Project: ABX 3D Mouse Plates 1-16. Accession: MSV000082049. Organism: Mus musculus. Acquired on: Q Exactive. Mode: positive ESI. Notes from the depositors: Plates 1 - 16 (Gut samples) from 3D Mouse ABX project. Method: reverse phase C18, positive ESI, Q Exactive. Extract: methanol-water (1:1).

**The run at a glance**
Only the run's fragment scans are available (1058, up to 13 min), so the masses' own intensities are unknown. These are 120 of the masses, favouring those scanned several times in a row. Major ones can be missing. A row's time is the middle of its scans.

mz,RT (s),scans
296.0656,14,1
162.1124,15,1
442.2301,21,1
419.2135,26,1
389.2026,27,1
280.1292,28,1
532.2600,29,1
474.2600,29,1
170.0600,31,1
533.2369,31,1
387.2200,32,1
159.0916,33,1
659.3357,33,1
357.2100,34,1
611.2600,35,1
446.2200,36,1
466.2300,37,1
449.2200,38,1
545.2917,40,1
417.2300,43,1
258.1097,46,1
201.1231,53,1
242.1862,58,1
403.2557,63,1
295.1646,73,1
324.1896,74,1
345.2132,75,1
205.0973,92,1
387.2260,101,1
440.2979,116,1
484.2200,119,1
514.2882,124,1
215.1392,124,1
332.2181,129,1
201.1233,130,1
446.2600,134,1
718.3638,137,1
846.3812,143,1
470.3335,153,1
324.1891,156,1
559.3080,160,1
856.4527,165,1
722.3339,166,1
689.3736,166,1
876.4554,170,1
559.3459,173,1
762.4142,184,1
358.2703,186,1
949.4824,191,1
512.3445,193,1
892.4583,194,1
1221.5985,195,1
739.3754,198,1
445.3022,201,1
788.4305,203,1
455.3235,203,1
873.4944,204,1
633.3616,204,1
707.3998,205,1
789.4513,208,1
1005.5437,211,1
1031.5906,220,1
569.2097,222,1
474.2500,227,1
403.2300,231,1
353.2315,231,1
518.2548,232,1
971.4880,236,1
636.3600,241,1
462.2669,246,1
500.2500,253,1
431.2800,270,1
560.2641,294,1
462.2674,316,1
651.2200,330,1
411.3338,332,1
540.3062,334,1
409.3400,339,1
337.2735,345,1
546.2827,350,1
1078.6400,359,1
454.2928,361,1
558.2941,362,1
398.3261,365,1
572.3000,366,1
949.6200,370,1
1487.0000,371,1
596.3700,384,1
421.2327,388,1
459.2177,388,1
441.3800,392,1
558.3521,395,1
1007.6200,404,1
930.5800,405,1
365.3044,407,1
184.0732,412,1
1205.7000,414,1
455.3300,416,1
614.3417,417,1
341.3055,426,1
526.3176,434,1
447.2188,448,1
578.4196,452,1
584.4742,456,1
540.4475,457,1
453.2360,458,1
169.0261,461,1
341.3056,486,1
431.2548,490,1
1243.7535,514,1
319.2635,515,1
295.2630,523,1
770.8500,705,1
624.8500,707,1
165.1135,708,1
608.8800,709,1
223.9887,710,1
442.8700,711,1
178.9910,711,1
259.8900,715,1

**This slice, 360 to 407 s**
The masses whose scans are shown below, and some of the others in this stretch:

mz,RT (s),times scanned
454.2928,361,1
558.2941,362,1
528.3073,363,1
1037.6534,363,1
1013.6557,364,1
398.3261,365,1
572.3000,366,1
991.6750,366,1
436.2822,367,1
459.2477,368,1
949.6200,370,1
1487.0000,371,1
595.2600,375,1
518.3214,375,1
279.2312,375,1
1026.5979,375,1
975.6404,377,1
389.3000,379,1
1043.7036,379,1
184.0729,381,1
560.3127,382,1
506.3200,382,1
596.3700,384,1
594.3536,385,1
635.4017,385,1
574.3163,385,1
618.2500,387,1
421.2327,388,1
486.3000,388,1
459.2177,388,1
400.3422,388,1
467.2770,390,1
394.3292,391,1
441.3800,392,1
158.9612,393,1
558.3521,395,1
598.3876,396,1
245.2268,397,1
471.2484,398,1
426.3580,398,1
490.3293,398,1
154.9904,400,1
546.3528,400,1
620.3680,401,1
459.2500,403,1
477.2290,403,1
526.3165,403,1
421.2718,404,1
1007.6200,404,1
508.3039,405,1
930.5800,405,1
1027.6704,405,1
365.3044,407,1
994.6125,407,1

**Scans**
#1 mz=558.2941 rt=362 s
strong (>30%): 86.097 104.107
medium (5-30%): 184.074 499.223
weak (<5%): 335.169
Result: By mass alone: 104.107 C5H14NO+, 86.097 C5H12N+. Formula candidates: C24H48NO11S+ 0.24.

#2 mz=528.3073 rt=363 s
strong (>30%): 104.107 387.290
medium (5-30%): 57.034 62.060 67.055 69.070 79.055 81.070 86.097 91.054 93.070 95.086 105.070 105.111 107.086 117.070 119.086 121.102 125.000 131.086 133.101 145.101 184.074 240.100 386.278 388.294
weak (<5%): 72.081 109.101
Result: Tentative composition C27H47NO7P+.
Peak assignments: m/z 57.034 C3H5O+; m/z 62.060 C2H8NO+; m/z 67.055 C5H7+; m/z 69.070 C5H9+; m/z 72.081 C4H10N+; m/z 79.055 C6H7+; m/z 81.070 C6H9+; m/z 86.097 C5H12N+; m/z 91.054 C7H7+; m/z 93.070 C7H9+; m/z 95.086 C7H11+; m/z 104.107 C5H14NO+; m/z 105.070 C8H9+; m/z 107.086 C8H11+; m/z 109.101 C8H13+; m/z 117.070 C9H9+; m/z 119.086 C9H11+; m/z 121.102 C9H13+; m/z 125.000 C2H6O4P+; m/z 131.086 C10H11+; m/z 133.101 C10H13+; m/z 145.101 C11H13+; m/z 184.074 C5H15NO4P+; m/z 240.100 C8H19NO5P+; m/z 387.290 C25H39O3+

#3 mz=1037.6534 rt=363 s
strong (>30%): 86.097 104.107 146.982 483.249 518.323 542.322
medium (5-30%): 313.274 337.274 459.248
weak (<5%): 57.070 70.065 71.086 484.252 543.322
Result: Likely the lipid LPC 17:1 (C25H50NO7P, [2M+Na]+). This ion alone may not settle the call.
Peak assignments: m/z 57.070 C4H9+; m/z 86.097 C5H12N+; m/z 104.107 C5H14NO+; m/z 146.982 C2H5NaO4P+; m/z 518.323 C24H50NNaO7P+

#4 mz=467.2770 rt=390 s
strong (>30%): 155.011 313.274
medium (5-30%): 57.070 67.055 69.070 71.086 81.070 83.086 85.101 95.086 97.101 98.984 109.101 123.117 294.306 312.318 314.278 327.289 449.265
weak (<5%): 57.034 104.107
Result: Tentative composition C22H44O8P+. Likely class: Glycerophospholipids.
Peak assignments: m/z 57.034 C3H5O+; m/z 57.070 C4H9+; m/z 67.055 C5H7+; m/z 69.070 C5H9+; m/z 71.086 C5H11+; m/z 81.070 C6H9+; m/z 83.086 C6H11+; m/z 85.101 C6H13+; m/z 95.086 C7H11+; m/z 97.101 C7H13+; m/z 98.984 H4O4P+; m/z 109.101 C8H13+; m/z 123.117 C9H15+; m/z 155.011 C3H8O5P+; m/z 313.274 C19H37O3+; m/z 327.289 C20H39O3+

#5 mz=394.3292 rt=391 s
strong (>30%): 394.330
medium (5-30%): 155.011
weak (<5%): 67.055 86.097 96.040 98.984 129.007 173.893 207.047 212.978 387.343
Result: By mass alone: 86.097 C5H12N+, 67.055 C5H7+.

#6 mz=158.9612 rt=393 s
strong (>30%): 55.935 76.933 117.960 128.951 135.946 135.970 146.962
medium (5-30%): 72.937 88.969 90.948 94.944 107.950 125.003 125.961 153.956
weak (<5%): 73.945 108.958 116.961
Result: Likely inorganic or metal-containing ion.

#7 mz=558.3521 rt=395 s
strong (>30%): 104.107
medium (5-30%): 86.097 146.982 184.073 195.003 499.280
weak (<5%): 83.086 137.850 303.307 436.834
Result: Tentatively the lipid LPC 19:1 (C27H54NO7P, [M+Na]+).
Peak assignments: m/z 83.086 C6H11+; m/z 86.097 C5H12N+; m/z 104.107 C5H14NO+; m/z 146.982 C2H5NaO4P+; m/z 195.003 C3H9NaO6P+; m/z 499.280 C24H45NaO7P+ (C3H9N lost)

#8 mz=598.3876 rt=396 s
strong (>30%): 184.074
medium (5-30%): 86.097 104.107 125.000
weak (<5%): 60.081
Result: [M+H]+ of LPC 24:5, C32H56NO7P (rule-based lipid annotation).
Peak assignments: m/z 60.081 C3H10N+; m/z 86.097 C5H12N+; m/z 104.107 C5H14NO+; m/z 125.000 C2H6O4P+; m/z 184.074 C5H15NO4P+

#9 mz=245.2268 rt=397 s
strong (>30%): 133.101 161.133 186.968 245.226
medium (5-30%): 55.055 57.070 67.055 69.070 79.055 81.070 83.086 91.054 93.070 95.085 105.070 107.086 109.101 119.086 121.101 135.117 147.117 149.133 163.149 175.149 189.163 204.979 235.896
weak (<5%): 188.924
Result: The ion is C18H29+.
Chance of each structure for C18H30O [M+H-H2O]+: octadeca-7,9,12,15-tetraen-6-ol, CCC=CCC=CCC=CC=CC(O)CCCCC (0.44); octadeca-3,6,10,12-tetraen-9-ol, CCC=CCC=CCC(O)C=CC=CCCCCC (0.06); octadeca-4,6,9,12-tetraen-3-ol, CCCCCC=CCC=CCC=CC=CC(O)CC (0.04); something else (0.46)
Peak assignments: m/z 55.055 C4H7+; m/z 57.070 C4H9+; m/z 67.055 C5H7+; m/z 69.070 C5H9+; m/z 79.055 C6H7+; m/z 81.070 C6H9+; m/z 83.086 C6H11+; m/z 91.054 C7H7+; m/z 93.070 C7H9+; m/z 95.085 C7H11+; m/z 105.070 C8H9+; m/z 107.086 C8H11+; m/z 109.101 C8H13+; m/z 119.086 C9H11+; m/z 121.101 C9H13+; m/z 133.101 C10H13+; m/z 135.117 C10H15+; m/z 147.117 C11H15+ (C7H14 lost); m/z 149.133 C11H17+ (C7H12 lost); m/z 161.133 C12H17+ (C6H12 lost); m/z 163.149 C12H19+ (C6H10 lost); m/z 175.149 C13H19+ (C5H10 lost); m/z 189.163 C14H21+ (C4H8 lost); m/z 245.226 C18H29+ precursor

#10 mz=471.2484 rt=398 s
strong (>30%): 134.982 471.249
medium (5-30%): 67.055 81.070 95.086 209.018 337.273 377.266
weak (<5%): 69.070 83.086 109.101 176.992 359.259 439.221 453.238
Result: [M+Na]+ of C22H41O7P; a weak lead is CCCCCC=CCC=CCCCCCCCC(=O)OCC(O)COP(=O)(O)OC or something close to it.
Peak assignments: m/z 67.055 C5H7+; m/z 69.070 C5H9+; m/z 81.070 C6H9+; m/z 83.086 C6H11+; m/z 95.086 C7H11+; m/z 134.982 CH5NaO4P+; m/z 176.992 C3H7NaO5P+; m/z 209.018 C4H11NaO6P+; m/z 337.273 C21H37O3+; m/z 377.266 C21H38NaO4+ (CH3O3P lost); m/z 439.221 C21H37NaO6P+ (CH4O lost); m/z 453.238 C22H39NaO6P+ (H2O lost); m/z 471.249 C22H41NaO7P+ precursor

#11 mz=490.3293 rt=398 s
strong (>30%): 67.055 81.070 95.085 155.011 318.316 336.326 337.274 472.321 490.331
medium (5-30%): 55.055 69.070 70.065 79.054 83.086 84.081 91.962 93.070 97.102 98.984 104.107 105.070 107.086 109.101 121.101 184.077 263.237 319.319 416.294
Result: Likely the lipid LPE O-20:3 (C25H48NO6P, [M+H]+).
Peak assignments: m/z 55.055 C4H7+; m/z 67.055 C5H7+; m/z 69.070 C5H9+; m/z 70.065 C4H8N+; m/z 79.054 C6H7+; m/z 81.070 C6H9+; m/z 83.086 C6H11+; m/z 84.081 C5H10N+; m/z 93.070 C7H9+; m/z 95.085 C7H11+; m/z 97.102 C7H13+; m/z 98.984 H4O4P+; m/z 104.107 C5H14NO+; m/z 105.070 C8H9+; m/z 107.086 C8H11+; m/z 109.101 C8H13+; m/z 121.101 C9H13+; m/z 155.011 C3H8O5P+; m/z 184.077 C12H10NO+; m/z 263.237 C18H31O+; m/z 318.316 C22H40N+; m/z 336.326 C22H42NO+; m/z 337.274 C21H37O3+; m/z 416.294 C22H43NO4P+ (C3H6O2 lost); m/z 472.321 C25H47NO5P+ (H2O lost); m/z 490.331 C25H49NO6P+ precursor

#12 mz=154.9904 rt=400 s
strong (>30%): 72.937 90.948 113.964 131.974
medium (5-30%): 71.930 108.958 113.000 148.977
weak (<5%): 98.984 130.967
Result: Likely inorganic or metal-containing ion.

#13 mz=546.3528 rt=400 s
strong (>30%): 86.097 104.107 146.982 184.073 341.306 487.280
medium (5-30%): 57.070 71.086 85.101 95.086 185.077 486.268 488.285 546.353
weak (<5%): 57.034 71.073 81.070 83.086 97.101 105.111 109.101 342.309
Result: Likely formula C26H54NO7P ([M+Na]+, ion C26H54NNaO7P+).
Peak assignments: m/z 57.070 C4H9+; m/z 71.086 C5H11+; m/z 81.070 C6H9+; m/z 85.101 C6H13+; m/z 86.097 C5H12N+; m/z 95.086 C7H11+; m/z 97.101 C7H13+; m/z 104.107 C5H14NO+; m/z 146.982 C2H5NaO4P+; m/z 341.306 C21H41O3+; m/z 487.280 C23H45NaO7P+ (C3H9N lost); m/z 546.353 C26H54NNaO7P+ precursor

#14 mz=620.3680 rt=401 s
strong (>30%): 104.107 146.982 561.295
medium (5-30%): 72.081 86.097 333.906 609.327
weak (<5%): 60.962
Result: Appears at about the same time as scan 8, and the two masses fit one molecule, C32H56NO7P, as [M+H]+ there and [M+Na]+ here. Tentatively the lipid LPC 24:5 (C32H56NO7P, [M+Na]+).
Peak assignments: m/z 72.081 C4H10N+; m/z 86.097 C5H12N+; m/z 104.107 C5H14NO+; m/z 146.982 C2H5NaO4P+; m/z 561.295 C29H47NaO7P+ (C3H9N lost)

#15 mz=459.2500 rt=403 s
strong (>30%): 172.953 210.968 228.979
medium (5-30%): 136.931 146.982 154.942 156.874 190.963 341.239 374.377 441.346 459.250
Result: Tentative composition C21H41NaO7P+. A better scan would help confirm this. Much of the strong signal is not assigned to this ion.

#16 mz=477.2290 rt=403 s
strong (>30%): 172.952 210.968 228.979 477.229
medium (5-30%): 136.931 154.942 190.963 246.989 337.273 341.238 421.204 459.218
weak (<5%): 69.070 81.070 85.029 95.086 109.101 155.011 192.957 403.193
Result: Neutral losses: H2O to 459.218. By mass alone: 95.086 C7H11+.

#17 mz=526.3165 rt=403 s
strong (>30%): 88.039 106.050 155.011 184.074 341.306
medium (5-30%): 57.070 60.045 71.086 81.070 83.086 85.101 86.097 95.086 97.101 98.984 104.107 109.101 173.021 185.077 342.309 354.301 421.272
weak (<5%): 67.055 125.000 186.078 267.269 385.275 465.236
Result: By mass alone: 109.101 C8H13+, 106.050 C3H8NO3+, 104.107 C5H14NO+, 97.101 C7H13+, 95.086 C7H11+, 88.039 C3H6NO2+, 86.097 C5H12N+, 85.101 C6H13+, 83.086 C6H11+, 81.070 C6H9+, 71.086 C5H11+, 60.045 C2H6NO+, 57.070 C4H9+.

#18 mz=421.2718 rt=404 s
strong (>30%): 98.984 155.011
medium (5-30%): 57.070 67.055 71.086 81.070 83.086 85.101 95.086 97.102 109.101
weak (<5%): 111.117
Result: Tentative composition C21H42O6P+. Likely class: Glycerophospholipids.
Chance of each structure for C21H41O6P [M+H]+: CPA(18:0/0:0), CCCCCCCCCCCCCCCCCC(=O)OCC1COP(=O)(O)O1 (0.41); something else (0.59)
Peak assignments: m/z 57.070 C4H9+; m/z 67.055 C5H7+; m/z 71.086 C5H11+; m/z 81.070 C6H9+; m/z 83.086 C6H11+; m/z 85.101 C6H13+; m/z 95.086 C7H11+; m/z 97.102 C7H13+; m/z 98.984 H4O4P+; m/z 109.101 C8H13+; m/z 111.117 C8H15+; m/z 155.011 C3H8O5P+

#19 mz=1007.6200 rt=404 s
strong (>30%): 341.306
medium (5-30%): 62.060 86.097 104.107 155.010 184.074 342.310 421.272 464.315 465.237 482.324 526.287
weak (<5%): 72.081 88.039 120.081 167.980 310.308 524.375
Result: By mass alone: 104.107 C5H14NO+, 86.097 C5H12N+, 62.060 C2H8NO+.

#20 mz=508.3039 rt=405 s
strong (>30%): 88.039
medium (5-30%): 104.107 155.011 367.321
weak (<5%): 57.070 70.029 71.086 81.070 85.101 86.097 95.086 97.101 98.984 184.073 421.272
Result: Tentative composition C24H47NO8P+. Likely class: Glycerophospholipids.
Peak assignments: m/z 71.086 C5H11+; m/z 86.097 C5H12N+; m/z 88.039 C3H6NO2+; m/z 95.086 C7H11+; m/z 98.984 H4O4P+; m/z 104.107 C5H14NO+; m/z 155.011 C3H8O5P+; m/z 367.321 C23H43O3+

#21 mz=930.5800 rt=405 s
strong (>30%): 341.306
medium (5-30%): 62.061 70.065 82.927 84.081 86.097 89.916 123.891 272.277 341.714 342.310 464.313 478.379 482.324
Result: By mass alone: 86.097 C5H12N+, 84.081 C5H10N+, 70.065 C4H8N+, 62.061 C2H8NO+.

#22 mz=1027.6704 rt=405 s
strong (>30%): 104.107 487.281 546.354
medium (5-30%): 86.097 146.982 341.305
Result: By mass alone: 104.107 C5H14NO+, 86.097 C5H12N+.

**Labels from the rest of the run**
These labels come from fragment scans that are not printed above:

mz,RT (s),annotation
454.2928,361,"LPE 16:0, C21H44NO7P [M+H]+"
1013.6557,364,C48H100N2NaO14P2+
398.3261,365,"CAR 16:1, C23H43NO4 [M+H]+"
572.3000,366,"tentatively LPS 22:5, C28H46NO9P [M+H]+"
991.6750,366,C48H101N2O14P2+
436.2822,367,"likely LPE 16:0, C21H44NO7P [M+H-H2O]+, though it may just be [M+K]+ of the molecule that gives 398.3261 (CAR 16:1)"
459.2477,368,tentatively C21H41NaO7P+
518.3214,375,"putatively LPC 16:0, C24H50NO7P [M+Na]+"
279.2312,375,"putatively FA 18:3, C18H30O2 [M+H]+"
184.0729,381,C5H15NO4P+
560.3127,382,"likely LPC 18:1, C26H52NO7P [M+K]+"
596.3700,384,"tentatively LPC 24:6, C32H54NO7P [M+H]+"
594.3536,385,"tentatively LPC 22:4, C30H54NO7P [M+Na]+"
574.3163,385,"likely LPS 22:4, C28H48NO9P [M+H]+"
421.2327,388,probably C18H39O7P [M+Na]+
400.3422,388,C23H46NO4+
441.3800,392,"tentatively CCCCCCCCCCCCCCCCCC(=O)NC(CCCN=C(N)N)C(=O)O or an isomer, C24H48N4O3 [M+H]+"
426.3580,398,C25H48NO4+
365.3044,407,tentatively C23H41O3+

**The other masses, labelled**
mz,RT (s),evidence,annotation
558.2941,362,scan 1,unknown
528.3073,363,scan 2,tentatively C27H47NO7P+
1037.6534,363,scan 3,"likely LPC 17:1, C25H50NO7P [2M+Na]+"
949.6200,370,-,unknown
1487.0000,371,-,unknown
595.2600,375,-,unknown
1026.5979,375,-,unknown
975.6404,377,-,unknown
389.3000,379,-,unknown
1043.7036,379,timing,probably [2M+H]+ of the molecule that gives 560.3127 (likely LPC 18:1)
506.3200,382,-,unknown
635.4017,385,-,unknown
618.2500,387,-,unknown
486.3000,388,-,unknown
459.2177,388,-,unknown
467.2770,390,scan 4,tentatively C22H44O8P+
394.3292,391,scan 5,unknown
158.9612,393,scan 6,probably an inorganic or metal-containing ion
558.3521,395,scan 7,"tentatively LPC 19:1, C27H54NO7P [M+Na]+"
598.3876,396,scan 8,"LPC 24:5, C32H56NO7P [M+H]+"
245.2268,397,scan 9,C18H29+
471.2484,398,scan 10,"tentatively CCCCCC=CCC=CCCCCCCCC(=O)OCC(O)COP(=O)(O)OC or an isomer, C22H41O7P [M+Na]+"
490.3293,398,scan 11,"likely LPE O-20:3, C25H48NO6P [M+H]+"
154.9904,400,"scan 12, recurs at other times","probably an inorganic or metal-containing ion (perhaps background, or a peak's tail)"
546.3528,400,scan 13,probably C26H54NO7P [M+Na]+
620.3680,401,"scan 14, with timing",probably [M+Na]+ of the molecule that gives 598.3876 (LPC 24:5)
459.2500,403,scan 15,tentatively C21H41NaO7P+ (the spectrum may be mixed)
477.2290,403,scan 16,unknown
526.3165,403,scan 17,unknown
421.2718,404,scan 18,tentatively C21H42O6P+
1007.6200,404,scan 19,unknown
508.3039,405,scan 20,tentatively C24H47NO8P+
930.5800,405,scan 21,unknown
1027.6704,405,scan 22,unknown
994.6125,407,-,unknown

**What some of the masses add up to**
- At 382 s, 2 masses probably come from one molecule, likely LPC 18:1 (C26H52NO7P): 560.3127 [M+K]+ and 1043.7036 [2M+H]+.
- At 396 s, 2 masses probably come from one molecule, LPC 24:5 (C32H56NO7P): 598.3876 [M+H]+ and 620.3680 [M+Na]+.